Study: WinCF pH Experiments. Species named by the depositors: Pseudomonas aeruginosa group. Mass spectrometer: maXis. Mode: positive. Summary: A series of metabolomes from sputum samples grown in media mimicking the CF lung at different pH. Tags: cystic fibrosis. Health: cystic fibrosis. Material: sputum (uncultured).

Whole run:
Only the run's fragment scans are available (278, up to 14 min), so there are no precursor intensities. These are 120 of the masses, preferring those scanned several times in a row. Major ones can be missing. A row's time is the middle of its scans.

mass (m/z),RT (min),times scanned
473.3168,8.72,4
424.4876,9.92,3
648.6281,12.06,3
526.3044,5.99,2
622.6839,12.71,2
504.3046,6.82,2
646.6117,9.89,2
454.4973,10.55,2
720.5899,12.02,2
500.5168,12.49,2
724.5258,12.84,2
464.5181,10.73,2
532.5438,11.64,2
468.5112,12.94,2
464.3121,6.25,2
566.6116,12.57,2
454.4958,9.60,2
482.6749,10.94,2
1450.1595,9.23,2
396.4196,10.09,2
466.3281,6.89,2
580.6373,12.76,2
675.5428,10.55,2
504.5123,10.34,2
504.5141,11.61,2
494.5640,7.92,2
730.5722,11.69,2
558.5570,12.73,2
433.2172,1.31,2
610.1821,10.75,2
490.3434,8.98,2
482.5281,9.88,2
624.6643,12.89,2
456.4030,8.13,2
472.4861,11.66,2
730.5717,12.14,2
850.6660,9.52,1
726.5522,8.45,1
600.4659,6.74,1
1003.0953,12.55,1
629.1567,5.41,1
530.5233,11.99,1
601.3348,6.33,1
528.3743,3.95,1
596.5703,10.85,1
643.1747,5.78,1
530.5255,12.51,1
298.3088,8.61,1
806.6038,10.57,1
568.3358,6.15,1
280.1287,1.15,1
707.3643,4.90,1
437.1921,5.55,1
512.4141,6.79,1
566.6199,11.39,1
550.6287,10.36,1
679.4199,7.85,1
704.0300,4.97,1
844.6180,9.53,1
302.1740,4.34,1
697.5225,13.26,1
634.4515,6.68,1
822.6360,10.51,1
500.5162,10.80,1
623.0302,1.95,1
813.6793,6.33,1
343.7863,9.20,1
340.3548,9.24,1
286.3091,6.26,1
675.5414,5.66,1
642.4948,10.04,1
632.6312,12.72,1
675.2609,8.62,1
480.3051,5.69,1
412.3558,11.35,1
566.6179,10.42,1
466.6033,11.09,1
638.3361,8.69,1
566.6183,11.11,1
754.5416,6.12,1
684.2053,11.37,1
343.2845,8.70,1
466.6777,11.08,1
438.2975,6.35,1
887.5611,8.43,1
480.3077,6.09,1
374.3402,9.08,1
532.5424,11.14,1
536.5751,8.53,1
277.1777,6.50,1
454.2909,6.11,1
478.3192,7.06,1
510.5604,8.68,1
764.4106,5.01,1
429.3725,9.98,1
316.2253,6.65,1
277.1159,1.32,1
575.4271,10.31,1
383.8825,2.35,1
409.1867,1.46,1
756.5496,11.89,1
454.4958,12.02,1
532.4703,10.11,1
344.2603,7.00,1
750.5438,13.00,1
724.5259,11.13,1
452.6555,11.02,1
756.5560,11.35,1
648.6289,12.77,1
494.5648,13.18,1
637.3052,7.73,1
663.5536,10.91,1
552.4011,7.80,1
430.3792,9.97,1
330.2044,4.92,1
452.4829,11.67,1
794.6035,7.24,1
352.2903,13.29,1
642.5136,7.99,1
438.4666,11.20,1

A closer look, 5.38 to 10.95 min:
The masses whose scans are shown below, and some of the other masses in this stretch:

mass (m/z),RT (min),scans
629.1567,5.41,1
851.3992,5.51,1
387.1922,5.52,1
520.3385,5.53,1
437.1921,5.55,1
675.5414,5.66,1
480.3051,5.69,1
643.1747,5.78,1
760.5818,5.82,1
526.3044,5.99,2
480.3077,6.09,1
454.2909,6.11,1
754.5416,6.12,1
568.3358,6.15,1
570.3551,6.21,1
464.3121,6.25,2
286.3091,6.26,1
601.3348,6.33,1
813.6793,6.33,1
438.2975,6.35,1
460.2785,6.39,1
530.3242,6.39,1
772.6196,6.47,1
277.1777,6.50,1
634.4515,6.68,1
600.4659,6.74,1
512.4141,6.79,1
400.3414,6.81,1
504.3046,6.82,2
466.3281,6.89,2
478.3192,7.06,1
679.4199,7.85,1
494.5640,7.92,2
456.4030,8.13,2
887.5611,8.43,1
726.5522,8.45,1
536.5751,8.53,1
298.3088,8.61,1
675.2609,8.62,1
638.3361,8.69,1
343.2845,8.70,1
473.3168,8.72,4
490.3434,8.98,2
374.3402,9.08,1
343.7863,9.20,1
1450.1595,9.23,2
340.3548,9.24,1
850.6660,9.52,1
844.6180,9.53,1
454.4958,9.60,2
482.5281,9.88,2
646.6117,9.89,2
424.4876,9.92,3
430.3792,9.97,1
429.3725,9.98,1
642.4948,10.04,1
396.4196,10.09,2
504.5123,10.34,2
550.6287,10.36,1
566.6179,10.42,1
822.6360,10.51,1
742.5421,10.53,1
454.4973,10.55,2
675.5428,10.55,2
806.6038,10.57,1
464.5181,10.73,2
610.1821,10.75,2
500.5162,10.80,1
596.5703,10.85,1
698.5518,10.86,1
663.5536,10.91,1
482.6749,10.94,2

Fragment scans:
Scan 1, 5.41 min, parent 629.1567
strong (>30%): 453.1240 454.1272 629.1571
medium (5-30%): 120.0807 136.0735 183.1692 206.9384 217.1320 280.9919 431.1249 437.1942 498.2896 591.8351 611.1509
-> Mass differences fit C6H8O6 to 453.1240. By mass alone: 120.0807 C8H10N+. Commonly read as 120.0807 (phenylalanine immonium), though other structures fit. No confident formula. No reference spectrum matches.

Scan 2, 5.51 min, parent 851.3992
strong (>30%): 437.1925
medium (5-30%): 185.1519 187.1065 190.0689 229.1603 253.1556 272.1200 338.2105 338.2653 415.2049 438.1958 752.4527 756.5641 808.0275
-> Tentative composition C48H60NaO12+. This scan alone may not settle the call.
Fragment ions: 253.1556: C16H22NaO+

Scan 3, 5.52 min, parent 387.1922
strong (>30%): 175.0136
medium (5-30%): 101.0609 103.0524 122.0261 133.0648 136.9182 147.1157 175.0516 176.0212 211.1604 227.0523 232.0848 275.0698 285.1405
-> C21H27N2O5+; most likely C21H26N2O5 as [M+H]+. No structure assigned. This scan alone may not settle the call.
Fragment ions: 147.1157: C11H15+; 133.0648: C9H9O+

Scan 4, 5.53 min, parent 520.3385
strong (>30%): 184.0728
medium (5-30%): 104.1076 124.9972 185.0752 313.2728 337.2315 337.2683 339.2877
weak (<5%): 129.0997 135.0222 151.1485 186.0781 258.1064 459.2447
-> Tentatively the lipid LPC 18:2 (C26H50NO7P, [M+H]+).
Fragment ions: 339.2877: C21H39O3+ (C5H12NO4P lost); 313.2728: C19H37O3+; 151.1485: C11H19+; 104.1076: C5H14NO+

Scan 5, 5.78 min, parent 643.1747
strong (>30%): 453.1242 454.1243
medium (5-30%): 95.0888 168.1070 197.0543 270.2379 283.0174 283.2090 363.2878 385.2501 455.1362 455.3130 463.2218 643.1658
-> No confident formula. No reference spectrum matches.

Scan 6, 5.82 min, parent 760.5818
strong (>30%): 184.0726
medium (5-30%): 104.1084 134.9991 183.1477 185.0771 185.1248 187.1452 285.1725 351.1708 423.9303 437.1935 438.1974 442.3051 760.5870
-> phosphatidylcholine; PC 34:1; C42H82NO8P; [M+H]+.
Fragment ions: 760.5870: precursor; 351.1708: C19H28O4P+

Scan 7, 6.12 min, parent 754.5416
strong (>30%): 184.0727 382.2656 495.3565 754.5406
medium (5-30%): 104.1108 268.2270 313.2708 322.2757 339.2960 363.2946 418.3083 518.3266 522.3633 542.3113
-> Lipid: PC 34:4 (C42H76NO8P, [M+H]+).
Fragment ions: 754.5406: precursor; 518.3266: C26H49NO7P+; 495.3565: C29H52O4P+; 418.3083: C22H45NO4P+; 322.2757: C20H36NO2+; 268.2270: C16H30NO2+

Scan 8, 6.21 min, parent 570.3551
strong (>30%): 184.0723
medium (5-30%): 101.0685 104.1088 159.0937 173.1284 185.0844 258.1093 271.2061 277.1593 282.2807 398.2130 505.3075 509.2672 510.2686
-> The ion is C30H53NO7P+. Class: Glycerophospholipids.
Fragment ions: 505.3075: C29H46O5P+; 282.2807: C18H36NO+; 277.1593: C20H21O+; 271.2061: C19H27O+; 258.1093: C8H21NO6P+; 185.0844: C12H11NO+•

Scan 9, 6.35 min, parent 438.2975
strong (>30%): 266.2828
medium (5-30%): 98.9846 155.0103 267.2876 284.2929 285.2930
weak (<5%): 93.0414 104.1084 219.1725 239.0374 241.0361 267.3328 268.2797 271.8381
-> C21H45NO6P+; most likely C21H44NO6P as [M+H]+. No structure assigned. Class: Glycerophospholipids.
Fragment ions: 284.2929: C18H38NO+ (C3H7O5P lost); 266.2828: C18H36N+ (C3H9O6P lost); 155.0103: C3H8O5P+; 98.9846: H4O4P+

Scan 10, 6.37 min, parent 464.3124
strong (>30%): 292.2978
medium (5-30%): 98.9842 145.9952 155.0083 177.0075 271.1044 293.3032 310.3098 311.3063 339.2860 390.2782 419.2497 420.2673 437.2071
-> The ion is C23H47NO6P+. Class: Glycerophospholipids.
Fragment ions: 390.2782: C20H41NO4P+ (C3H6O2 lost); 310.3098: C20H40NO+ (C3H7O5P lost); 292.2978: C20H38N+ (C3H9O6P lost); 98.9842: H4O4P+

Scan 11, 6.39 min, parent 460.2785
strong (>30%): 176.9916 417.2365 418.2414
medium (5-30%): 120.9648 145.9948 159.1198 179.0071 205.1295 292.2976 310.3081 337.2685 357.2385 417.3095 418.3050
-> Appears at about the same time as scan 9, and the two masses fit one molecule, C21H44NO6P, as [M+H]+ there and [M+Na]+ here. Tentatively the lipid LPE O-16:1 (C21H44NO6P, [M+Na]+).

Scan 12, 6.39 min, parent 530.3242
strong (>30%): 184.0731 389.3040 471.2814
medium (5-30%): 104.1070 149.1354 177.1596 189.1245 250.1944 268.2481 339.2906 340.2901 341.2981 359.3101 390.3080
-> The ion is C27H49NO7P+. Class: Glycerophospholipids.
Fragment ions: 389.3040: C25H41O3+ (C2H8NO4P lost); 339.2906: C21H39O3+ (C6H10NO4P lost); 104.1070: C5H14NO+

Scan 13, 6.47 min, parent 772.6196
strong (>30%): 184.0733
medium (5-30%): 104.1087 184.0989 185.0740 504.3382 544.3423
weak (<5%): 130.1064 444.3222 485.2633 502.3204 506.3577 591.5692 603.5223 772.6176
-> Level 3: PC O-36:2 | C44H86NO7P | [M+H]+.

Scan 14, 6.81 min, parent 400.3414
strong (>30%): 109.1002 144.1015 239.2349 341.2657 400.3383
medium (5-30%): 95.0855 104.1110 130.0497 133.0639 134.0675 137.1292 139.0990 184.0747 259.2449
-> Mass differences fit C3H9N to 341.2657. By mass alone: 130.0497 C5H8NO3+, 95.0855 C7H11+. No confident formula. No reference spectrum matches.

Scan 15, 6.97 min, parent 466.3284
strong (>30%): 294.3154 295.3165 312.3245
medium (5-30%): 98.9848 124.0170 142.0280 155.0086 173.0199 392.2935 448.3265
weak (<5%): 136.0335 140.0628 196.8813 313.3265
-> C23H49NO6P+; most likely C23H48NO6P as [M+H]+. No structure assigned. Class: Glycerophospholipids.
Candidates for C23H48NO6P [M+H]+, with the chance of each: 9% CCCCCCCCC=CCCCCCCCCNCCOP(=O)(O)OCC(O)CO (in silico); 91% something else
Fragment ions: 392.2935: C20H43NO4P+ (C3H6O2 lost); 312.3245: C20H42NO+ (C3H7O5P lost); 294.3154: C20H40N+ (C3H9O6P lost); 173.0199: C3H10O6P+; 98.9848: H4O4P+

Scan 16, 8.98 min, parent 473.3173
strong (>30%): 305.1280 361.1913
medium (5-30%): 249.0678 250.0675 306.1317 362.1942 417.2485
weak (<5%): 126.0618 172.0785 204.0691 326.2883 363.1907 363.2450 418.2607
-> C29H46O3P+; most likely C29H45O3P as [M+H]+. No structure assigned. Class: Benzene and substituted derivatives.
Candidates for C29H45O3P [M+H]+, with the chance of each: 25% CC(C)(C)c1ccc(OP(C)(=O)Oc2ccc(C(C)(C)C)cc2C(C)(C)C)c(C(C)(C)C)c1; 14% bis(2,4-ditert-butylphenyl) methyl phosphite, COP(Oc1ccc(C(C)(C)C)cc1C(C)(C)C)Oc1ccc(C(C)(C)C)cc1C(C)(C)C; 11% Cc1cc(C(C)(C)C)c(OP(O)Oc2ccc(C(C)(C)C)cc2C(C)(C)C)c(C(C)(C)C)c1; 50% something else
Fragment ions: 361.1913: C21H30O3P+ (C8H16 lost); 305.1280: C17H22O3P+ (C12H24 lost); 249.0678: C13H14O3P+

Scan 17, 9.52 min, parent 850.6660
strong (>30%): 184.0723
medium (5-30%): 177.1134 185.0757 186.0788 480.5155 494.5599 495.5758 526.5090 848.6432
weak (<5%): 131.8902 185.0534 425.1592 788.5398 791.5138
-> [M+H]+ of PC O-42:5, C50H92NO7P (rule-based lipid annotation).
Fragment ions: 480.5155: C32H66NO+

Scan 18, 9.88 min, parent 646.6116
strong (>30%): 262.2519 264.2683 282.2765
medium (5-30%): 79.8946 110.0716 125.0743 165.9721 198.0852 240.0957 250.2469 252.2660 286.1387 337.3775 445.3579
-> ceramide; Cer 42:3;O2; C42H79NO3; [M+H]+.
Fragment ions: 264.2683: C18H34N+; 262.2519: C18H32N+

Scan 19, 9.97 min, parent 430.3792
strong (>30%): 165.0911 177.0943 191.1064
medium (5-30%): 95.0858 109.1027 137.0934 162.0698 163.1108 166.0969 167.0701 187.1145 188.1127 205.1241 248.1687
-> By mass alone: 95.0858 C7H11+. No confident formula. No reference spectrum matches.

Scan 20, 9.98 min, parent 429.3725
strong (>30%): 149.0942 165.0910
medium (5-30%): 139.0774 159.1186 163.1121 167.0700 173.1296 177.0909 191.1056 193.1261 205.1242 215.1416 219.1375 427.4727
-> The ion is C29H49O2+.
Fragment ions: 219.1375: C14H19O2+; 215.1416: C15H19O+; 191.1056: C12H15O2+; 177.0909: C11H13O2+; 165.0910: C10H13O2+; 163.1121: C11H15O+

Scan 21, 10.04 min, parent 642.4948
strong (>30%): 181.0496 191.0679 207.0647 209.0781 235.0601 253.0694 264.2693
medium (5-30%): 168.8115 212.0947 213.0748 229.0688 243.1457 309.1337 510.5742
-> Lipid: HexCer 18:1;O2/12:1 (C36H67NO8, [M+H]+).
Fragment ions: 309.1337: C16H21O6+; 264.2693: C18H34N+; 253.0694: C12H13O6+; 235.0601: C12H11O5+; 213.0748: C10H13O5+; 207.0647: C11H11O4+; 181.0496: C9H9O4+

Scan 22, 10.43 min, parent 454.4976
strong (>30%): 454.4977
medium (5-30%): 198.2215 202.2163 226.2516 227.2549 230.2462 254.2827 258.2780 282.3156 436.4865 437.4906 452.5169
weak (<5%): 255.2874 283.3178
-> C30H64NO+; most likely C30H63NO as [M+H]+. No structure assigned. Class: Organonitrogen compounds.
Candidates for C30H63NO [M+H]+, with the chance of each: 27% N-tetradecylhexadecan-1-amine oxide, CCCCCCCCCCCCCCCC[NH+]([O-])CCCCCCCCCCCCCC; 3% CCCCCCCCCCCCCCCCCC[NH+]([O-])CCCCCCCCCCCC (in silico); 70% something else
Fragment ions: 454.4977: precursor; 436.4865: C30H62N+ (H2O lost); 282.3156: C19H40N+ (C11H24O lost); 258.2780: C16H36NO+ (C14H28 lost); 254.2827: C17H36N+; 230.2462: C14H32NO+; 226.2516: C15H32N+; 202.2163: C12H28NO+; 198.2215: C13H28N+

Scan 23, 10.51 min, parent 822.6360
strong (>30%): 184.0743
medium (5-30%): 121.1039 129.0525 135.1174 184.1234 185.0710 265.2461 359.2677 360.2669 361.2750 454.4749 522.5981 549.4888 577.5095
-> Lipid: PC O-40:5 (C48H88NO7P, [M+H]+).
Fragment ions: 549.4888: C35H65O4+; 522.5981: C36H76N+; 361.2750: C23H37O3+; 184.1234: C14H16+•; 135.1174: C10H15+

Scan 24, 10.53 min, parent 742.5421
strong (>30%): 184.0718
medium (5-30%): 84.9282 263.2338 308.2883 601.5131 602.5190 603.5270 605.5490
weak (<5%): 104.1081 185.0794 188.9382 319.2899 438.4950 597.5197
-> The ion is C41H77NO8P+. Class: Glycerophospholipids.
Fragment ions: 605.5490: C39H73O4+ (C2H4NO4P lost); 185.0794: C9H13O4+

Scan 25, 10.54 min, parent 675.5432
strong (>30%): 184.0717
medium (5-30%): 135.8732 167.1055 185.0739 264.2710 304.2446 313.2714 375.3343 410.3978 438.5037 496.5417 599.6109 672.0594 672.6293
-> Lipid: SM 32:1;O2 (C37H75N2O6P, [M+H]+).
Fragment ions: 496.5417: C33H70NO+ (C4H6NO5P lost); 438.5037: C30H64N+; 410.3978: C26H52NO2+; 313.2714: C19H37O3+; 167.1055: C10H15O2+

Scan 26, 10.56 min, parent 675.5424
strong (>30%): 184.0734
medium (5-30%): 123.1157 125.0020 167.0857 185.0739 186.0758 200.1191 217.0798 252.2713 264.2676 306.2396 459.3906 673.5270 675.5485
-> sphingomyelin; SM 32:1;O2; C37H75N2O6P; [M+H]+.
Fragment ions: 675.5485: precursor; 264.2676: C18H34N+; 167.0857: C13H11+; 123.1157: C9H15+

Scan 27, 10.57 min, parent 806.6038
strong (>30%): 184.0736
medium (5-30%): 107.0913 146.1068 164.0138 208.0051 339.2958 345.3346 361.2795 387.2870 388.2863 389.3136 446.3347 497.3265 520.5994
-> Formula only (level 4): ion C47H85NO7P+; adduct uncertain.
Fragment ions: 497.3265: C27H48NO5P+•; 388.2863: C24H38NO3+; 387.2870: C25H39O3+; 345.3346: C21H45O3+

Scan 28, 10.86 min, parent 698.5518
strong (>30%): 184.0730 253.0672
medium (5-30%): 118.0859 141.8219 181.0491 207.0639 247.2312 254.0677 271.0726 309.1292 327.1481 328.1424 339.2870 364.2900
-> By mass alone: 118.0859 C5H12NO2+. No confident formula. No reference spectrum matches.

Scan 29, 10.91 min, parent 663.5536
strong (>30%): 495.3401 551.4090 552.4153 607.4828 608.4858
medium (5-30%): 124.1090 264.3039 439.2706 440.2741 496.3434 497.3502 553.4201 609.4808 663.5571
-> No confident formula. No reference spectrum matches.

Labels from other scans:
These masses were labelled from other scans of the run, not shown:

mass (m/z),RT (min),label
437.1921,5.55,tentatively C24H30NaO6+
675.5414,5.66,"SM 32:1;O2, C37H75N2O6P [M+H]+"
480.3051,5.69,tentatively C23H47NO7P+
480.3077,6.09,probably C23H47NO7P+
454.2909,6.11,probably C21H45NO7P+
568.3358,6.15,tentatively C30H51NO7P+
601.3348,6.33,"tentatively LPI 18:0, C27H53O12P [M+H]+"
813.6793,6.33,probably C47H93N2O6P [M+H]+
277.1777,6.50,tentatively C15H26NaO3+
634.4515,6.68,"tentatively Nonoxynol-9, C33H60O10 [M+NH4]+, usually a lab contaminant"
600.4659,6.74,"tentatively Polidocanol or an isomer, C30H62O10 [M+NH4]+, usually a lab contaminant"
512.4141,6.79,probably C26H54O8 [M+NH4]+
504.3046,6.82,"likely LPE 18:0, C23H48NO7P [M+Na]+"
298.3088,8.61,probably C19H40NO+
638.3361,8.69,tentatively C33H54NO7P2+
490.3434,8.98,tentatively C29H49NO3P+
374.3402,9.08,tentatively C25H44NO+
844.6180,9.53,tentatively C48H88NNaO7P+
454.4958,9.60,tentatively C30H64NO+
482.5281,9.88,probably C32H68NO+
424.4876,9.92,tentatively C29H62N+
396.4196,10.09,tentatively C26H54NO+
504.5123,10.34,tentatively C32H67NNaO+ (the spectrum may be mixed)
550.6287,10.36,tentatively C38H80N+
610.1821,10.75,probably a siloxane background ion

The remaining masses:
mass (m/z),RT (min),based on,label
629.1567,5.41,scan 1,not assigned
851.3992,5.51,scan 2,tentatively C48H60NaO12+
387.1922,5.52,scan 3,probably C21H26N2O5 [M+H]+
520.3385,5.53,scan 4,"tentatively LPC 18:2, C26H50NO7P [M+H]+"
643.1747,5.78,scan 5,not assigned
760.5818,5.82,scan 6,"PC 34:1, C42H82NO8P [M+H]+"
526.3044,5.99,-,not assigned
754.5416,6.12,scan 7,"PC 34:4, C42H76NO8P [M+H]+"
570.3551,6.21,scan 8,C30H53NO7P+
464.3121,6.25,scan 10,C23H47NO6P+
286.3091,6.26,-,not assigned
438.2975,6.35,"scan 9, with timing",probably [M+H]+ of the molecule that gives 460.2785 (tentatively LPE O-16:1)
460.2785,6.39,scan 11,"tentatively LPE O-16:1, C21H44NO6P [M+Na]+"
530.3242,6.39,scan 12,C27H49NO7P+
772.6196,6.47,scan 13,"PC O-36:2, C44H86NO7P [M+H]+"
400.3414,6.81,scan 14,not assigned
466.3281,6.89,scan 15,probably C23H48NO6P [M+H]+
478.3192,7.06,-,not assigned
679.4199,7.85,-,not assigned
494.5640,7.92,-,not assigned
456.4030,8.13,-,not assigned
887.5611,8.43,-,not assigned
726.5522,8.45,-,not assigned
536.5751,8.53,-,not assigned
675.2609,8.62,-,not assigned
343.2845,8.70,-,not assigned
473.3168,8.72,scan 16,probably C29H45O3P [M+H]+
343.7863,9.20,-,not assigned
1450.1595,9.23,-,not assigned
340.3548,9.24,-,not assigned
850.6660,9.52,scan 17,"PC O-42:5, C50H92NO7P [M+H]+"
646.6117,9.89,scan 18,"Cer 42:3;O2, C42H79NO3 [M+H]+"
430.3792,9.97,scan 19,not assigned
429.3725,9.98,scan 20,C29H49O2+
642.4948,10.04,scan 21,"HexCer 18:1;O2/12:1, C36H67NO8 [M+H]+"
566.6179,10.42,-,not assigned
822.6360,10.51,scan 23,"PC O-40:5, C48H88NO7P [M+H]+"
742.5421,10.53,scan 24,C41H77NO8P+
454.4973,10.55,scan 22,probably C30H63NO [M+H]+
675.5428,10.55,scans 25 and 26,"SM 32:1;O2, C37H75N2O6P [M+H]+"
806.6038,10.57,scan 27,C47H85NO7P+
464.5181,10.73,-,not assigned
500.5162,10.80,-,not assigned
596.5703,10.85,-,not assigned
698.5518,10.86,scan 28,not assigned
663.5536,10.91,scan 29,not assigned
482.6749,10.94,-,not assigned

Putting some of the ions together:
- At 6.39 min, 2 masses probably come from one molecule, tentatively LPE O-16:1 (C21H44NO6P): 460.2785 [M+Na]+ and 438.2975 [M+H]+.